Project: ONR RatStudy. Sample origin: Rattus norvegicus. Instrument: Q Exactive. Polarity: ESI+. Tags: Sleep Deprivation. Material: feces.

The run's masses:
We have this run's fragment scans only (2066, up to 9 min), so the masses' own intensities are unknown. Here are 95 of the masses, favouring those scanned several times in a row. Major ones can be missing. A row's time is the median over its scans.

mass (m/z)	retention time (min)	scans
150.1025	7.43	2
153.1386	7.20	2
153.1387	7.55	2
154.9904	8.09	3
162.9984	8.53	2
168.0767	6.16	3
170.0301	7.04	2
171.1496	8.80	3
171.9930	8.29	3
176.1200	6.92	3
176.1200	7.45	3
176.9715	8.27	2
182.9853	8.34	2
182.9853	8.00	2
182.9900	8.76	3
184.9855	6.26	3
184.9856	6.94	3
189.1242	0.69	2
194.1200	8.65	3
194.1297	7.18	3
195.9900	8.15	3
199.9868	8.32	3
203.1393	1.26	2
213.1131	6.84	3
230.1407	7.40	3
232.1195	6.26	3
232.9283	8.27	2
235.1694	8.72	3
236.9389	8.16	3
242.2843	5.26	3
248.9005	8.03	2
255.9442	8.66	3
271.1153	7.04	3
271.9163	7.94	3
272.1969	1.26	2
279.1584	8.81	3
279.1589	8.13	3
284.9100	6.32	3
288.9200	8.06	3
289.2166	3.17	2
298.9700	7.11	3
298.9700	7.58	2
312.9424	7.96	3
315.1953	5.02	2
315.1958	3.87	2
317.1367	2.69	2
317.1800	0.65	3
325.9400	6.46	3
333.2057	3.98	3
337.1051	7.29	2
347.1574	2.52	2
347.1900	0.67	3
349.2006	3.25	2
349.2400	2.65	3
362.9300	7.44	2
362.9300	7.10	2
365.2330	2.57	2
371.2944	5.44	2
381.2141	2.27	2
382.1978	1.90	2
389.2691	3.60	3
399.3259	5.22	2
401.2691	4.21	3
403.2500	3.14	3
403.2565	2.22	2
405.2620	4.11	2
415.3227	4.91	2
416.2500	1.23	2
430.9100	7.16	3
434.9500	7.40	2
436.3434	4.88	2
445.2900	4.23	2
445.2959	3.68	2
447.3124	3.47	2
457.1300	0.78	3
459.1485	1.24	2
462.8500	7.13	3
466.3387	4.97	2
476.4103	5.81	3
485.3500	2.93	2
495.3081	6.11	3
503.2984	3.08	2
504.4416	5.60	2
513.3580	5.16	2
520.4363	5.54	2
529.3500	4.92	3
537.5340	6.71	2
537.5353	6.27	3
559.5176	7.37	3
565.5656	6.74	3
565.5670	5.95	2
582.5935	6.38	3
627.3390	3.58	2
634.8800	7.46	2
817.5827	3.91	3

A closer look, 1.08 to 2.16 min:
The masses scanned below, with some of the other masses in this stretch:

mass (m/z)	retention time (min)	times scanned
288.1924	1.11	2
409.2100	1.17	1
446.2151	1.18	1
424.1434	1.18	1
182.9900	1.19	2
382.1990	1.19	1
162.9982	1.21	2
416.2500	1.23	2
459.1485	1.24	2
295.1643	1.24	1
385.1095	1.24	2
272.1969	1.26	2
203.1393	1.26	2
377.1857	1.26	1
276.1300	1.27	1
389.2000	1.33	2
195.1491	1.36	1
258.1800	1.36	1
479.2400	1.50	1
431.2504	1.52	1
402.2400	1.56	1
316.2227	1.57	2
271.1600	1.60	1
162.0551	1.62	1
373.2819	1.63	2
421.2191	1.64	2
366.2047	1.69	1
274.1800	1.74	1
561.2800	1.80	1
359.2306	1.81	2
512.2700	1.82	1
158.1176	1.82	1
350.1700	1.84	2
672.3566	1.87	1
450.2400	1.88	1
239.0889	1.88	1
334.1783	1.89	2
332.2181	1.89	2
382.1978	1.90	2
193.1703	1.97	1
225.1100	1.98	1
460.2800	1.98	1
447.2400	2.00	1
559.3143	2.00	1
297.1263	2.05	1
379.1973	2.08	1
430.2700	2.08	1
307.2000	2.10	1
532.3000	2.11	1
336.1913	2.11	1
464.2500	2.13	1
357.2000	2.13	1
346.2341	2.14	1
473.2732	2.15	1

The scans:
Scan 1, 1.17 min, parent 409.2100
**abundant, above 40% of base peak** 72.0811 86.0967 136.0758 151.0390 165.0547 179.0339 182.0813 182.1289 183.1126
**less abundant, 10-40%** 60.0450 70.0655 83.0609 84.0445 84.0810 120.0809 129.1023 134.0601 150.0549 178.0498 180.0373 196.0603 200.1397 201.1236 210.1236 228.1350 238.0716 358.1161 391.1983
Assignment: Tentatively Leu-Asn-Tyr, CC(C)CC(N)C(=O)NC(CC(N)=O)C(=O)NC(Cc1ccc(O)cc1)C(=O)O or a related isomer (C19H28N4O6, [M+H]+).
Peak assignments:
- m/z 391.1983 C19H27N4O5+ loss of H2O
- m/z 238.0716 C11H12NO5+ loss of C8H17N3O
- m/z 228.1350 C10H18N3O3+ loss of C9H11NO3
- m/z 210.1236 C10H16N3O2+ loss of C9H13NO4
- m/z 201.1236 C9H17N2O3+
- m/z 200.1397 C9H18N3O2+
- m/z 196.0603 C9H10NO4+
- m/z 183.1126 C9H15N2O2+
- m/z 182.1289 C9H16N3O+
- m/z 182.0813 C9H12NO3+
- m/z 179.0339 C9H7O4+
- m/z 178.0498 C9H8NO3+
- m/z 165.0547 C9H9O3+
- m/z 151.0390 C8H7O3+
- m/z 150.0549 C8H8NO2+
- m/z 136.0758 C8H10NO+
- m/z 134.0601 C8H8NO+
- m/z 129.1023 C6H13N2O+
- m/z 120.0809 C8H10N+
- m/z 86.0967 C5H12N+
- m/z 84.0810 C5H10N+
- m/z 84.0445 C4H6NO+
- m/z 83.0609 C4H7N2+
- m/z 72.0811 C4H10N+
- m/z 70.0655 C4H8N+
- m/z 60.0450 C2H6NO+

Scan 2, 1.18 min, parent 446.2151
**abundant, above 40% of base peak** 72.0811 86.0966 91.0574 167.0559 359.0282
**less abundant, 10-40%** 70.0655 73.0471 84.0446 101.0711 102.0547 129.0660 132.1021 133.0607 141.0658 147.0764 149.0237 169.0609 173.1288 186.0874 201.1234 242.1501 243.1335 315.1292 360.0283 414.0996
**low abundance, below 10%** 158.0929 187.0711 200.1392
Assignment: By mass alone: 147.0764 C5H11N2O3+, 141.0658 C6H9N2O2+, 129.0660 C5H9N2O2+, 102.0547 C4H8NO2+, 101.0711 C4H9N2O+, 86.0966 C5H12N+, 84.0446 C4H6NO+, 72.0811 C4H10N+, 70.0655 C4H8N+. Possible markers: 86.0966 (leucine or isoleucine immonium), 84.0446 (glutamate or glutamine fragment), 70.0655 (proline immonium).

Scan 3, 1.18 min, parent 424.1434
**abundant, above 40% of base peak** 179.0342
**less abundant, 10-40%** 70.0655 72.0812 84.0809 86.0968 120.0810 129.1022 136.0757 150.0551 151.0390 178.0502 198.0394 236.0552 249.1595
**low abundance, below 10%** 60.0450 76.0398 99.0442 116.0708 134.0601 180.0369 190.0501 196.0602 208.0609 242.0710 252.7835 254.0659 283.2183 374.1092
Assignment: Best ion formula, uncertain: C16H26NO12+.
Peak assignments:
- m/z 374.1092 C15H20NO10+
- m/z 208.0609 C10H10NO4+
- m/z 198.0394 C8H8NO5+
- m/z 196.0602 C9H10NO4+
- m/z 190.0501 C10H8NO3+
- m/z 179.0342 C9H7O4+
- m/z 178.0502 C9H8NO3+
- m/z 151.0390 C8H7O3+
- m/z 150.0551 C8H8NO2+
- m/z 136.0757 C8H10NO+
- m/z 134.0601 C8H8NO+
- m/z 120.0810 C8H10N+
- m/z 116.0708 C5H10NO2+
- m/z 99.0442 C5H7O2+
- m/z 86.0968 C5H12N+
- m/z 84.0809 C5H10N+
- m/z 76.0398 C2H6NO2+
- m/z 72.0812 C4H10N+
- m/z 70.0655 C4H8N+
- m/z 60.0450 C2H6NO+

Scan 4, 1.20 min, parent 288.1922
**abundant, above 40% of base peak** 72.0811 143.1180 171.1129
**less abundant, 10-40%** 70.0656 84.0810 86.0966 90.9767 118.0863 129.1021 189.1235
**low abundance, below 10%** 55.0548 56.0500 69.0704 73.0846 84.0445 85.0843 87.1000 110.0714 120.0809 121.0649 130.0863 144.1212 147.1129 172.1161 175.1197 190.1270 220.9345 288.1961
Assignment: Tentatively Val-Ala-Val, CC(NC(=O)C(N)C(C)C)C(=O)NC(C(=O)O)C(C)C or a related isomer (C13H25N3O4, [M+H]+). Likely class: Polypeptides.
Peak assignments:
- m/z 189.1235 C8H17N2O3+ loss of C5H9NO
- m/z 171.1129 C8H15N2O2+ loss of C5H11NO2
- m/z 147.1129 C6H15N2O2+ loss of C7H11NO2
- m/z 143.1180 C7H15N2O+ loss of C6H11NO3
- m/z 130.0863 C6H12NO2+ loss of C7H14N2O2
- m/z 129.1021 C6H13N2O+ loss of C7H13NO3
- m/z 121.0649 C8H9O+
- m/z 118.0863 C5H12NO2+ loss of C8H14N2O2
- m/z 86.0966 C5H12N+
- m/z 84.0810 C5H10N+
- m/z 72.0811 C4H10N+
- m/z 70.0656 C4H8N+
- m/z 55.0548 C4H7+

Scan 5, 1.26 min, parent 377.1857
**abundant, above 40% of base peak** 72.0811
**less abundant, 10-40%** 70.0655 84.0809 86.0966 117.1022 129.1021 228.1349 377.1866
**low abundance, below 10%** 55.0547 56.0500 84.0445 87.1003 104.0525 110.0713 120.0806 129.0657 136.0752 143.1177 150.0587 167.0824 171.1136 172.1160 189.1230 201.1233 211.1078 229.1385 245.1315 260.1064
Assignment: Ion C15H29N4O5S+, likely [M+H]+ of C15H28N4O5S; structure open. This scan alone may not settle the call.
Peak assignments:
- m/z 377.1866 precursor
- m/z 228.1349 C10H18N3O3+ loss of C5H11NO2S
- m/z 211.1078 C10H15N2O3+ loss of C5H14N2O2S
- m/z 189.1230 C8H17N2O3+ loss of C7H12N2O2S
- m/z 150.0587 C5H12NO2S+
- m/z 143.1177 C7H15N2O+
- m/z 136.0752 C8H10NO+
- m/z 129.1021 C6H13N2O+
- m/z 120.0806 C8H10N+
- m/z 117.1022 C5H13N2O+
- m/z 104.0525 C4H10NS+
- m/z 86.0966 C5H12N+
- m/z 84.0809 C5H10N+
- m/z 84.0445 C4H6NO+
- m/z 72.0811 C4H10N+
- m/z 70.0655 C4H8N+

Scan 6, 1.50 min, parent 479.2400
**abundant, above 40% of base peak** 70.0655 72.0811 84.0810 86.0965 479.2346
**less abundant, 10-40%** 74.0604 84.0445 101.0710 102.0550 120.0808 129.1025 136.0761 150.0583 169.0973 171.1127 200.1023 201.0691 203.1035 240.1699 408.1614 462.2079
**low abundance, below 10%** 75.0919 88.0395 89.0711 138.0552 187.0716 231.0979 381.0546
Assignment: By mass alone: 136.0761 C8H10NO+, 120.0808 C8H10N+, 102.0550 C4H8NO2+, 101.0710 C4H9N2O+, 89.0711 C3H9N2O+, 88.0395 C3H6NO2+, 86.0965 C5H12N+, 84.0810 C5H10N+, 84.0445 C4H6NO+, 75.0919 C3H11N2+, 74.0604 C3H8NO+, 72.0811 C4H10N+, 70.0655 C4H8N+. Possible markers: 136.0761 (tyrosine immonium), 86.0965 (leucine or isoleucine immonium), 84.0810 (lysine or pipecolate immonium).

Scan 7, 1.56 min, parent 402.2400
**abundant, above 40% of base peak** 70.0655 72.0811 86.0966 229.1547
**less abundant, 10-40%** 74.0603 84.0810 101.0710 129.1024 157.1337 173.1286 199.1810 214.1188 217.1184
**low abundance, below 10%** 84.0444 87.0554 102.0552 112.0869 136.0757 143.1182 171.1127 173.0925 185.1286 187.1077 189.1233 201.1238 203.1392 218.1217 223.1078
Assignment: Formula candidates: C22H32N3O4+ 0.10. By mass alone: 143.1182 C7H15N2O+, 102.0552 C4H8NO2+, 101.0710 C4H9N2O+, 87.0554 C3H7N2O+, 86.0966 C5H12N+, 84.0810 C5H10N+, 84.0444 C4H6NO+, 74.0603 C3H8NO+, 72.0811 C4H10N+, 70.0655 C4H8N+. Possible markers: 86.0966 (leucine or isoleucine immonium), 84.0810 (lysine or pipecolate immonium), 70.0655 (proline immonium).

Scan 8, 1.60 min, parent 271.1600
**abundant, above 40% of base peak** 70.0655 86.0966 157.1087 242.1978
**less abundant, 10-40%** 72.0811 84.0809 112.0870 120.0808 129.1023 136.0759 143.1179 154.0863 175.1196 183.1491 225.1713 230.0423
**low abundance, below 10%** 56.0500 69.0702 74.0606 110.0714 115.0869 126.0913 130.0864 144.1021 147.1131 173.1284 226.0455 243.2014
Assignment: By mass alone: 120.0808 C8H10N+, 115.0869 C5H11N2O+, 86.0966 C5H12N+, 84.0809 C5H10N+, 74.0606 C3H8NO+, 72.0811 C4H10N+, 70.0655 C4H8N+, 69.0702 C5H9+, 56.0500 C3H6N+. Possible markers: 120.0808 (phenylalanine immonium), 86.0966 (leucine or isoleucine immonium), 84.0809 (lysine or pipecolate immonium).

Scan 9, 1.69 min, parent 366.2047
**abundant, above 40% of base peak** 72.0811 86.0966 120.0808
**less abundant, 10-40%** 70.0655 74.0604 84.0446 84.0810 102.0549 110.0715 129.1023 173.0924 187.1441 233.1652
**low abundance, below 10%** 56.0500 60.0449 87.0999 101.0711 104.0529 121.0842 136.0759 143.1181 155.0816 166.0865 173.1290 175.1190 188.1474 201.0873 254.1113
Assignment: Best ion formula, uncertain: C18H28N3O5+. This scan alone may not settle the call.
Peak assignments:
- m/z 233.1652 C14H21N2O+ loss of C4H7NO4
- m/z 201.0873 C8H13N2O4+ loss of C10H15NO
- m/z 187.1441 C9H19N2O2+ loss of C9H9NO3
- m/z 173.1290 C8H17N2O2+ loss of C10H11NO3
- m/z 173.0924 C7H13N2O3+ loss of C11H15NO2
- m/z 166.0865 C9H12NO2+
- m/z 155.0816 C7H11N2O2+
- m/z 143.1181 C7H15N2O+
- m/z 136.0759 C8H10NO+
- m/z 129.1023 C6H13N2O+
- m/z 120.0808 C8H10N+
- m/z 110.0715 C5H8N3+
- m/z 102.0549 C4H8NO2+
- m/z 101.0711 C4H9N2O+
- m/z 86.0966 C5H12N+
- m/z 84.0810 C5H10N+
- m/z 84.0446 C4H6NO+
- m/z 74.0604 C3H8NO+
- m/z 72.0811 C4H10N+
- m/z 70.0655 C4H8N+
- m/z 60.0449 C2H6NO+
- m/z 56.0500 C3H6N+
Candidates for C18H27N3O5 [M+H]+, with the chance of each:
- Phe-Ile-Ser, CCC(C)C(NC(=O)C(N)Cc1ccccc1)C(=O)NC(CO)C(=O)O 9%
- Phe-Leu-Ser, CC(C)CC(NC(=O)C(N)Cc1ccccc1)C(=O)NC(CO)C(=O)O 9%
- something else 82%

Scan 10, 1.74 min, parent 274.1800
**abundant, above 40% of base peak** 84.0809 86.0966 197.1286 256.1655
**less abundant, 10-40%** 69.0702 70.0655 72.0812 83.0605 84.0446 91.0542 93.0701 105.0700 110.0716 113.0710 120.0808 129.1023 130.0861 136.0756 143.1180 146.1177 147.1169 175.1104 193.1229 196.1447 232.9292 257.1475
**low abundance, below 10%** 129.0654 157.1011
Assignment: By mass alone: 157.1011 C12H13+, 147.1169 C11H15+, 120.0808 C8H10N+, 105.0700 C8H9+, 93.0701 C7H9+, 91.0542 C7H7+, 86.0966 C5H12N+, 84.0809 C5H10N+, 84.0446 C4H6NO+, 83.0605 C4H7N2+, 72.0812 C4H10N+, 70.0655 C4H8N+, 69.0702 C5H9+. Possible markers: 120.0808 (phenylalanine immonium), 91.0542 (benzyl or tropylium), 86.0966 (leucine or isoleucine immonium).

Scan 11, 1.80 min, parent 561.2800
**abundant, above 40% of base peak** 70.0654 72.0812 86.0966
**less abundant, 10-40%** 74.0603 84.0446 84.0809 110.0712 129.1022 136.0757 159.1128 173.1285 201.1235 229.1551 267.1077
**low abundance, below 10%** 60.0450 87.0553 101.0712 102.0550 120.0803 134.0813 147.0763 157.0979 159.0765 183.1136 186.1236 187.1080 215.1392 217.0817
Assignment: By mass alone: 159.0765 C6H11N2O3+, 147.0763 C5H11N2O3+, 134.0813 C5H12NO3+, 120.0803 C8H10N+, 102.0550 C4H8NO2+, 101.0712 C4H9N2O+, 87.0553 C3H7N2O+, 86.0966 C5H12N+, 84.0809 C5H10N+, 84.0446 C4H6NO+, 74.0603 C3H8NO+, 72.0812 C4H10N+, 70.0654 C4H8N+, 60.0450 C2H6NO+. Possible markers: 86.0966 (leucine or isoleucine immonium), 84.0809 (lysine or pipecolate immonium), 84.0446 (glutamate or glutamine fragment).

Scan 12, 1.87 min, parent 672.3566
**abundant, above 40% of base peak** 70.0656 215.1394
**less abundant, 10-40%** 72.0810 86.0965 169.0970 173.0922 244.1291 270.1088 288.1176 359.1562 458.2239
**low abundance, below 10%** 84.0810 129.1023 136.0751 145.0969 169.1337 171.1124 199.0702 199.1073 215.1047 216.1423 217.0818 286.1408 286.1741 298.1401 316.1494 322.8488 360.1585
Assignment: By mass alone: 86.0965 C5H12N+, 72.0810 C4H10N+, 70.0656 C4H8N+. Possible markers: 70.0656 (proline immonium).

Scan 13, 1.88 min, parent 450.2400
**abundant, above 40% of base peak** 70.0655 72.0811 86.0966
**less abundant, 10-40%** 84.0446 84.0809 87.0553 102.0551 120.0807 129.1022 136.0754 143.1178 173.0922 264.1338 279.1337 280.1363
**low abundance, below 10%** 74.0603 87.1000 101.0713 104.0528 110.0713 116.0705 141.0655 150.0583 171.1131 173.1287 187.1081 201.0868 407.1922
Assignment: Formula candidates: C26H32N3O4+ 0.09. By mass alone: 120.0807 C8H10N+, 116.0705 C5H10NO2+, 102.0551 C4H8NO2+, 101.0713 C4H9N2O+, 87.0553 C3H7N2O+, 86.0966 C5H12N+, 84.0809 C5H10N+, 84.0446 C4H6NO+, 74.0603 C3H8NO+, 72.0811 C4H10N+, 70.0655 C4H8N+. Possible markers: 86.0966 (leucine or isoleucine immonium), 84.0809 (lysine or pipecolate immonium), 70.0655 (proline immonium).

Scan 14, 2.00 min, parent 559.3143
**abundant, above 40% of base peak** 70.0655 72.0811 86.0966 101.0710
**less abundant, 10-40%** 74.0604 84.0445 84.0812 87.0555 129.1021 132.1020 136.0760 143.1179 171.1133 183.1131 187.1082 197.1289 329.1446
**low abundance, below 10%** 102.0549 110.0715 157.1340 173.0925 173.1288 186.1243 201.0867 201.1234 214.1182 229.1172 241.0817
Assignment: By mass alone: 136.0760 C8H10NO+, 102.0549 C4H8NO2+, 101.0710 C4H9N2O+, 87.0555 C3H7N2O+, 86.0966 C5H12N+, 84.0812 C5H10N+, 84.0445 C4H6NO+, 74.0604 C3H8NO+, 72.0811 C4H10N+, 70.0655 C4H8N+. Possible markers: 136.0760 (tyrosine immonium), 86.0966 (leucine or isoleucine immonium), 84.0812 (lysine or pipecolate immonium).

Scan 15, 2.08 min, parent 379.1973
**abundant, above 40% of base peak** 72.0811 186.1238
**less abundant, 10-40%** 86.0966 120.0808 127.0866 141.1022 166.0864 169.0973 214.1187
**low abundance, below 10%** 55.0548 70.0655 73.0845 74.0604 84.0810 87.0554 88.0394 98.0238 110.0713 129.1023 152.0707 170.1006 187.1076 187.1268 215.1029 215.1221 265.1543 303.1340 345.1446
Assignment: Tentatively Asn-Val-Phe, CC(C)C(NC(=O)C(N)CC(N)=O)C(=O)NC(Cc1ccccc1)C(=O)O or a related isomer (C18H26N4O5, [M+H]+). Likely class: Polypeptides.
Peak assignments:
- m/z 214.1187 C9H16N3O3+ loss of C9H11NO2
- m/z 186.1238 C8H16N3O2+ loss of C10H11NO3
- m/z 169.0973 C8H13N2O2+
- m/z 166.0864 C9H12NO2+
- m/z 141.1022 C7H13N2O+
- m/z 129.1023 C6H13N2O+
- m/z 127.0866 C6H11N2O+
- m/z 120.0808 C8H10N+
- m/z 87.0554 C3H7N2O+
- m/z 86.0966 C5H12N+
- m/z 72.0811 C4H10N+
- m/z 70.0655 C4H8N+

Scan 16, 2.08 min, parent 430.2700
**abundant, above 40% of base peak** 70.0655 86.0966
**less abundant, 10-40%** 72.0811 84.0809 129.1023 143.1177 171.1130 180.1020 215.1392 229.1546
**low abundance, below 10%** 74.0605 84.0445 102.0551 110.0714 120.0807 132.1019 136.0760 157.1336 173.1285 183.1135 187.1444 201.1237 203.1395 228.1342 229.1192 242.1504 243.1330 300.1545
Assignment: Formula candidates: C24H36N3O4+ 0.19. By mass alone: 120.0807 C8H10N+, 102.0551 C4H8NO2+, 86.0966 C5H12N+, 84.0809 C5H10N+, 84.0445 C4H6NO+, 74.0605 C3H8NO+, 72.0811 C4H10N+, 70.0655 C4H8N+. Possible markers: 86.0966 (leucine or isoleucine immonium), 84.0809 (lysine or pipecolate immonium), 70.0655 (proline immonium).

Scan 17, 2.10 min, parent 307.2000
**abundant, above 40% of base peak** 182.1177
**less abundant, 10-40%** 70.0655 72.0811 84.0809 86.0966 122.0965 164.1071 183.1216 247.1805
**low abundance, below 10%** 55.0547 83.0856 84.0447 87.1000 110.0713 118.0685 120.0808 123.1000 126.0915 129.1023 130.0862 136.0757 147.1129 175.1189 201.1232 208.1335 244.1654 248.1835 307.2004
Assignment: Best ion formula, uncertain: C17H27N2O3+. This scan alone may not settle the call.
Peak assignments:
- m/z 307.2004 precursor
- m/z 247.1805 C15H23N2O+ loss of C2H4O2
- m/z 182.1177 C10H16NO2+ loss of C7H11NO
- m/z 164.1071 C10H14NO+ loss of C7H13NO2
- m/z 136.0757 C8H10NO+ loss of C9H17NO2
- m/z 129.1023 C6H13N2O+ loss of C11H14O2
- m/z 126.0915 C7H12NO+ loss of C10H15NO2
- m/z 122.0965 C8H12N+ loss of C9H15NO3
- m/z 120.0808 C8H10N+ loss of C9H17NO3
- m/z 86.0966 C5H12N+
- m/z 84.0809 C5H10N+
- m/z 83.0856 C6H11+
- m/z 72.0811 C4H10N+
- m/z 70.0655 C4H8N+

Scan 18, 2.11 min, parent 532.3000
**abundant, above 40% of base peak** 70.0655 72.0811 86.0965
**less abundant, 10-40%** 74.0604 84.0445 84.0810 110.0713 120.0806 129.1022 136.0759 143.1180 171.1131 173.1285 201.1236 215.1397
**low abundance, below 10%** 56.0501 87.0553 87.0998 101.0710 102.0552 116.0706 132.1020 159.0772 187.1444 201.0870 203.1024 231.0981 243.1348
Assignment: Best ion formula, uncertain: C23H42N5O9+.
Peak assignments:
- m/z 243.1348 C11H19N2O4+
- m/z 231.0981 C9H15N2O5+
- m/z 215.1397 C10H19N2O3+
- m/z 203.1024 C8H15N2O4+
- m/z 201.1236 C9H17N2O3+
- m/z 201.0870 C8H13N2O4+
- m/z 187.1444 C9H19N2O2+
- m/z 173.1285 C8H17N2O2+
- m/z 171.1131 C8H15N2O2+
- m/z 143.1180 C7H15N2O+
- m/z 136.0759 C8H10NO+
- m/z 132.1020 C6H14NO2+
- m/z 129.1022 C6H13N2O+
- m/z 120.0806 C8H10N+
- m/z 110.0713 C5H8N3+
- m/z 102.0552 C4H8NO2+
- m/z 101.0710 C4H9N2O+
- m/z 87.0553 C3H7N2O+
- m/z 86.0965 C5H12N+
- m/z 84.0810 C5H10N+
- m/z 84.0445 C4H6NO+
- m/z 74.0604 C3H8NO+
- m/z 72.0811 C4H10N+
- m/z 70.0655 C4H8N+
- m/z 56.0501 C3H6N+

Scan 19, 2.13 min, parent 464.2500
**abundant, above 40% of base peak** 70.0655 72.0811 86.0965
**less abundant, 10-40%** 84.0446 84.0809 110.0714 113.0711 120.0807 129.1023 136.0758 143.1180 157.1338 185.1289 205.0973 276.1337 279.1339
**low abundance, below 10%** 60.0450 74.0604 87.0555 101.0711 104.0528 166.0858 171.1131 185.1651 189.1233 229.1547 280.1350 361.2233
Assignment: Best ion formula, uncertain: C22H34N5O6+. This ion alone may not settle the call.
Peak assignments:
- m/z 361.2233 C19H29N4O3+ loss of C3H5NO3
- m/z 279.1339 C14H19N2O4+ loss of C8H15N3O2
- m/z 276.1337 C14H18N3O3+ loss of C8H16N2O3
- m/z 229.1547 C11H21N2O3+
- m/z 205.0973 C11H13N2O2+
- m/z 189.1233 C8H17N2O3+
- m/z 185.1651 C10H21N2O+
- m/z 185.1289 C9H17N2O2+
- m/z 171.1131 C8H15N2O2+
- m/z 166.0858 C9H12NO2+
- m/z 157.1338 C8H17N2O+
- m/z 143.1180 C7H15N2O+
- m/z 136.0758 C8H10NO+
- m/z 129.1023 C6H13N2O+
- m/z 120.0807 C8H10N+
- m/z 113.0711 C5H9N2O+
- m/z 110.0714 C5H8N3+
- m/z 101.0711 C4H9N2O+
- m/z 87.0555 C3H7N2O+
- m/z 86.0965 C5H12N+
- m/z 84.0809 C5H10N+
- m/z 84.0446 C4H6NO+
- m/z 74.0604 C3H8NO+
- m/z 72.0811 C4H10N+
- m/z 70.0655 C4H8N+
- m/z 60.0450 C2H6NO+

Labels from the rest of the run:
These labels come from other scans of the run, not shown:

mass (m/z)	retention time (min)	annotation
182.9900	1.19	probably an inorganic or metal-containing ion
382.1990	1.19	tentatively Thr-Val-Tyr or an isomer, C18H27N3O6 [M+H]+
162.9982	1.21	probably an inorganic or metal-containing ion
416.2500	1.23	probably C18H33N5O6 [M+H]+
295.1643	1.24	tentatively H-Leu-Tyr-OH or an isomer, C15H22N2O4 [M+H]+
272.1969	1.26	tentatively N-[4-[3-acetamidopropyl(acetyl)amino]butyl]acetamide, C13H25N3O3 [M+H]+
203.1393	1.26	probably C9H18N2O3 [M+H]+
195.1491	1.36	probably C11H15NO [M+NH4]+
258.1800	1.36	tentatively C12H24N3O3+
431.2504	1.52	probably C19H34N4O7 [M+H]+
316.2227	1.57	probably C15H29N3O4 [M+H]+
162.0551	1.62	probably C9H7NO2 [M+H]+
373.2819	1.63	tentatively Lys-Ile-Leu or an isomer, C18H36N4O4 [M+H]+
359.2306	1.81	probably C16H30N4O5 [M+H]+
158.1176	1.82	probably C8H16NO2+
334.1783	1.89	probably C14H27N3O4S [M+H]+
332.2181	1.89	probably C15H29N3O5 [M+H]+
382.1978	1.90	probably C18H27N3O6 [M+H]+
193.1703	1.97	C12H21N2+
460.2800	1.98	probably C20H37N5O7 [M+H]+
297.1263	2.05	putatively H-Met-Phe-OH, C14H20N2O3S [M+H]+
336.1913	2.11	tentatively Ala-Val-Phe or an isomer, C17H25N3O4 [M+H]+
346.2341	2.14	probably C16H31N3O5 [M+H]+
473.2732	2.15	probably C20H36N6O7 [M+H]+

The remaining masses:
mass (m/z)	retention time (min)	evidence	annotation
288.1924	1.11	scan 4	tentatively Val-Ala-Val or an isomer, C13H25N3O4 [M+H]+
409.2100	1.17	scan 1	tentatively Leu-Asn-Tyr or an isomer, C19H28N4O6 [M+H]+
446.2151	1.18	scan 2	unassigned
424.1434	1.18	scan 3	tentatively C16H26NO12+
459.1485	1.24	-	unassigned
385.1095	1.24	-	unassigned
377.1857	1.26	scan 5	probably C15H28N4O5S [M+H]+
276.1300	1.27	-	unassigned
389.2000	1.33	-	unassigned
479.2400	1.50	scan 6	unassigned
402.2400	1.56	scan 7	unassigned
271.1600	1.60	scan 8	unassigned
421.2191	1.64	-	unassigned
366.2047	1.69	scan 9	tentatively C18H28N3O5+
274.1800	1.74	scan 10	unassigned
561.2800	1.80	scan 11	unassigned
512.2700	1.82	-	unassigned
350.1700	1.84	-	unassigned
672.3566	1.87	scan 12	unassigned
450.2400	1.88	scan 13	unassigned
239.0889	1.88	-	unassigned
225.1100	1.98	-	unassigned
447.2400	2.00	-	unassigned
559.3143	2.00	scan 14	unassigned
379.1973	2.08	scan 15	tentatively Asn-Val-Phe or an isomer, C18H26N4O5 [M+H]+
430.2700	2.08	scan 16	unassigned
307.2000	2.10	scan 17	tentatively C17H27N2O3+
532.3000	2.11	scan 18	tentatively C23H42N5O9+
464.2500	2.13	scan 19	tentatively C22H34N5O6+
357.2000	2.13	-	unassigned